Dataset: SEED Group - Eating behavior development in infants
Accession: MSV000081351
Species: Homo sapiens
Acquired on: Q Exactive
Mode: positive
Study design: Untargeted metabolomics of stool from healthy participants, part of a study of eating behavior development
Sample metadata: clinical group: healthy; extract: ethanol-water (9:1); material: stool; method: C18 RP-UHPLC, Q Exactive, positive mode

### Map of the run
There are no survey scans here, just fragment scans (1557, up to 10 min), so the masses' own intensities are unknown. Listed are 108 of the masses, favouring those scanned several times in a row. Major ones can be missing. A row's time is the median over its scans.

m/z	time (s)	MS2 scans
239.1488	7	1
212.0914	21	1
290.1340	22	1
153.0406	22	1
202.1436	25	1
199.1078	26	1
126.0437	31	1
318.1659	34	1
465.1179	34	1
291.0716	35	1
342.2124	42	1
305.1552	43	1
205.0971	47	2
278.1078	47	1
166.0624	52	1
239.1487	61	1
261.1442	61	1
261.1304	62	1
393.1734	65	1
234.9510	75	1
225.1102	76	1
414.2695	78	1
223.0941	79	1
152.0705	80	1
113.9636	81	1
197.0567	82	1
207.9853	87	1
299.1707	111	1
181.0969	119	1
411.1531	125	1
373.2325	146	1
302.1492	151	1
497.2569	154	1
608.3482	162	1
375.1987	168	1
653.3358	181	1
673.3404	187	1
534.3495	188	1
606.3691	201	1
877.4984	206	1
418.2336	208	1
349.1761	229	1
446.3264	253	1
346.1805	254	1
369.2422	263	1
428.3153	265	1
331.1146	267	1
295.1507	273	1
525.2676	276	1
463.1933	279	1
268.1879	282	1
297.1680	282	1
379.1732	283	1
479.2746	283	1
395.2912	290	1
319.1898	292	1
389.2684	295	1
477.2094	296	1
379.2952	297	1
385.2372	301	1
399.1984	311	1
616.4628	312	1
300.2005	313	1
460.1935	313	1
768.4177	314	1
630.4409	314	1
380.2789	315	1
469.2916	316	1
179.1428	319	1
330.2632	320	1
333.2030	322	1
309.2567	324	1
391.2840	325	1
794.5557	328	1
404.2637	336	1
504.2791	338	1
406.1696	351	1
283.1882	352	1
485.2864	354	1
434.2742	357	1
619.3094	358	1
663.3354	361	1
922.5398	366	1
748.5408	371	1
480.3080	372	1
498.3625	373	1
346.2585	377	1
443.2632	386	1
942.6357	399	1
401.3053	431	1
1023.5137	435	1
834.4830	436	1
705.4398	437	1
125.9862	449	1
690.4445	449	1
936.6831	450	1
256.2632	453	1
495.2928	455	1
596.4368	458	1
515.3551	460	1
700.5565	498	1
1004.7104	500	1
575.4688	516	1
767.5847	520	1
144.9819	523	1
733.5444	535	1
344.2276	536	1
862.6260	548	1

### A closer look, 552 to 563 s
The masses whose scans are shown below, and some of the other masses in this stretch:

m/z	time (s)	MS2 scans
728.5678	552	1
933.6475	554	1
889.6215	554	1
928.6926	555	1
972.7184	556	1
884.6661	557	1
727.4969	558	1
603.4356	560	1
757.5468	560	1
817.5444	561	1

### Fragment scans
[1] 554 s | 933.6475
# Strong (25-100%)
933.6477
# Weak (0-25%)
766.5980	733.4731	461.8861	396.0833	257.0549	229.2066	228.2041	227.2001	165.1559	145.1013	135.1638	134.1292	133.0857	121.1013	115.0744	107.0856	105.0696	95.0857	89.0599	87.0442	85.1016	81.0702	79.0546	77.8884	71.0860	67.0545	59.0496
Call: Ion formula probably C48H94NaO15+. A better scan would help confirm this.
Peaks: m/z 933.6477 C48H94NaO15+ (precursor) | m/z 766.5980 C45H82O9+• | m/z 733.4731 C36H70NaO13+ | m/z 227.2001 C14H27O2+ | m/z 145.1013 C11H13+ | m/z 121.1013 C9H13+ | m/z 115.0744 C6H11O2+ | m/z 107.0856 C8H11+ | m/z 105.0696 C8H9+ | m/z 95.0857 C7H11+ | m/z 89.0599 C4H9O2+ | m/z 87.0442 C4H7O2+ | m/z 85.1016 C6H13+ | m/z 81.0702 C6H9+ | m/z 79.0546 C6H7+ | m/z 71.0860 C5H11+ | m/z 67.0545 C5H7+ | m/z 59.0496 C3H7O+

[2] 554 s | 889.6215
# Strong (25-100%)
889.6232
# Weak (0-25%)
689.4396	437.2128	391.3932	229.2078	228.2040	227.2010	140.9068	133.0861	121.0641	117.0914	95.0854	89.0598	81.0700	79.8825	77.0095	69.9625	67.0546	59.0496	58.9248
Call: [M+Na]+ of C46H90O14; a weak lead is CCCCCCCCCCCC(=O)OCCOCCOCCOCCOCCOCCOCCOCCOCCOCCOCCOC(=O)CCCCCCCCCCC or something close to it.
Peaks: m/z 889.6232 C46H90NaO14+ (precursor) | m/z 391.3932 C27H51O+ | m/z 227.2010 C14H27O2+ | m/z 121.0641 C8H9O+ | m/z 117.0914 C6H13O2+ | m/z 95.0854 C7H11+ | m/z 89.0598 C4H9O2+ | m/z 81.0700 C6H9+ | m/z 67.0546 C5H7+ | m/z 59.0496 C3H7O+

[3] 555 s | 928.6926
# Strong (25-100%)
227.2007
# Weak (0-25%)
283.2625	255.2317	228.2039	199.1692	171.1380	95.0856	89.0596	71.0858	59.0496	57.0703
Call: [M+NH4]+ of C48H94O15; a weak lead is CCCCCCCCCCCC(=O)OCCOCCOCCOCCOCCOCCOCCOCCOCCOCCOCCOCCOC(=O)CCCCCCCCCCC or something close to it. Likely class: Glycerolipids.
Peaks: m/z 283.2625 C18H35O2+ | m/z 255.2317 C16H31O2+ | m/z 227.2007 C14H27O2+ | m/z 199.1692 C12H23O2+ | m/z 171.1380 C10H19O2+

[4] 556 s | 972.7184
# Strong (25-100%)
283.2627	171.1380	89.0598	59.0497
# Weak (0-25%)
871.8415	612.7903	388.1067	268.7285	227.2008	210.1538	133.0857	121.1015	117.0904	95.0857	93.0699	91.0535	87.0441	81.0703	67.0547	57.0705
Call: Ion C50H102NO16+, likely [M+NH4]+ of C50H98O16; structure open. Likely class: Glycerolipids. A better scan would help confirm this.
Peaks: m/z 388.1067 C12H22NO13+ | m/z 283.2627 C18H35O2+ | m/z 227.2008 C14H27O2+ | m/z 171.1380 C10H19O2+ | m/z 121.1015 C9H13+ | m/z 117.0904 C6H13O2+ | m/z 95.0857 C7H11+ | m/z 93.0699 C7H9+ | m/z 91.0535 C7H7+ | m/z 89.0598 C4H9O2+ | m/z 87.0441 C4H7O2+ | m/z 81.0703 C6H9+ | m/z 67.0547 C5H7+ | m/z 59.0497 C3H7O+ | m/z 57.0705 C4H9+

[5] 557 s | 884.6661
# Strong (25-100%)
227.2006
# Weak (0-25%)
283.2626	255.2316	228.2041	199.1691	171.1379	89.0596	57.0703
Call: Appears at about the same time as scan 2, and the two masses fit one molecule, C46H90O14, as [M+Na]+ there and [M+NH4]+ here. So this ion is probably C46H94NO14+.
Peaks: m/z 283.2626 C18H35O2+ | m/z 255.2316 C16H31O2+ | m/z 227.2006 C14H27O2+ | m/z 199.1691 C12H23O2+ | m/z 171.1379 C10H19O2+

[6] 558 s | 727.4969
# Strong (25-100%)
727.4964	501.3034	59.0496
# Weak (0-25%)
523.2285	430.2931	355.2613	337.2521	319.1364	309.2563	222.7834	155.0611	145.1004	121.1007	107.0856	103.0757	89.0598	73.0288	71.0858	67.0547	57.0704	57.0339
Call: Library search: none. Formula: undetermined. Small ions: 145.1004 C11H13+, 121.1007 C9H13+, 107.0856 C8H11+, 103.0757 C5H11O2+, 89.0598 C4H9O2+, 73.0288 C3H5O2+, 71.0858 C5H11+, 67.0547 C5H7+, 59.0496 C3H7O+, 57.0704 C4H9+, 57.0339 C3H5O+.

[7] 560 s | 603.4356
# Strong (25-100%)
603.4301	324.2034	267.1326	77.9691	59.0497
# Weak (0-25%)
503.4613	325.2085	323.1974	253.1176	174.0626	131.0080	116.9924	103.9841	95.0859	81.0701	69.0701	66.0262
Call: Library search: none. Tentative formulas, best first: C35H59N2O6+, score 0.43. Small ions: 81.0701 C6H9+, 59.0497 C3H7O+.

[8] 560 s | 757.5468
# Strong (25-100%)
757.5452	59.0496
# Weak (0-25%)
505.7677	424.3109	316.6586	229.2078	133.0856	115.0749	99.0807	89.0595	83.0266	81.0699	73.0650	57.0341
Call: Ion C40H78NaO11+, likely [M+Na]+ of C40H78O11; structure open. Another ion of the same compound would help confirm this.
Peaks: m/z 757.5452 C40H78NaO11+ (precursor) | m/z 115.0749 C6H11O2+ | m/z 99.0807 C6H11O+ | m/z 81.0699 C6H9+ | m/z 73.0650 C4H9O+ | m/z 59.0496 C3H7O+ | m/z 57.0341 C3H5O+

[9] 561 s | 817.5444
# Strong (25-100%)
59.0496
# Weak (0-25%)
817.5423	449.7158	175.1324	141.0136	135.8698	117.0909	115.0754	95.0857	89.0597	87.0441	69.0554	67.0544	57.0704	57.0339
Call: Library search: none. Formula: undetermined. Small ions: 115.0754 C6H11O2+, 95.0857 C7H11+, 89.0597 C4H9O2+, 87.0441 C4H7O2+, 67.0544 C5H7+, 59.0496 C3H7O+, 57.0704 C4H9+, 57.0339 C3H5O+.

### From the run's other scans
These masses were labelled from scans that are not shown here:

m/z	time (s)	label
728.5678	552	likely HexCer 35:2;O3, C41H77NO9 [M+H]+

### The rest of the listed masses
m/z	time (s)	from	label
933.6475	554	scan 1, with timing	probably [M+Na]+ of the molecule that gives 928.6926 (C48H94O15), usually a lab contaminant
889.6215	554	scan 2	tentatively CCCCCCCCCCCC(=O)OCCOCCOCCOCCOCCOCCOCCOCCOCCOCCOCCOC(=O)CCCCCCCCCCC or an isomer, C46H90O14 [M+Na]+, usually a lab contaminant
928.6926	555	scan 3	tentatively CCCCCCCCCCCC(=O)OCCOCCOCCOCCOCCOCCOCCOCCOCCOCCOCCOCCOC(=O)CCCCCCCCCCC or an isomer, C48H94O15 [M+NH4]+, usually a lab contaminant
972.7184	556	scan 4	probably C50H98O16 [M+NH4]+
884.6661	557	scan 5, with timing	probably [M+NH4]+ of the molecule that gives 889.6215 (C46H90O14), usually a lab contaminant
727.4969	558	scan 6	unassigned
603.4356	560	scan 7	unassigned
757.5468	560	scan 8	probably C40H78O11 [M+Na]+
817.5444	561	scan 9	unassigned

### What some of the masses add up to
- At 554 s, 2 masses probably come from one molecule, tentatively CCCCCCCCCCCC(=O)OCCOCCOCCOCCOCCOCCOCCOCCOCCOCCOCCOC(=O)CCCCCCCCCCC or an isomer (C46H90O14), usually a lab contaminant: 889.6215 [M+Na]+ and 884.6661 [M+NH4]+.
- At 555 s, 2 masses probably come from one molecule, tentatively CCCCCCCCCCCC(=O)OCCOCCOCCOCCOCCOCCOCCOCCOCCOCCOCCOCCOC(=O)CCCCCCCCCCC or an isomer (C48H94O15), usually a lab contaminant: 928.6926 [M+NH4]+ and 933.6475 [M+Na]+.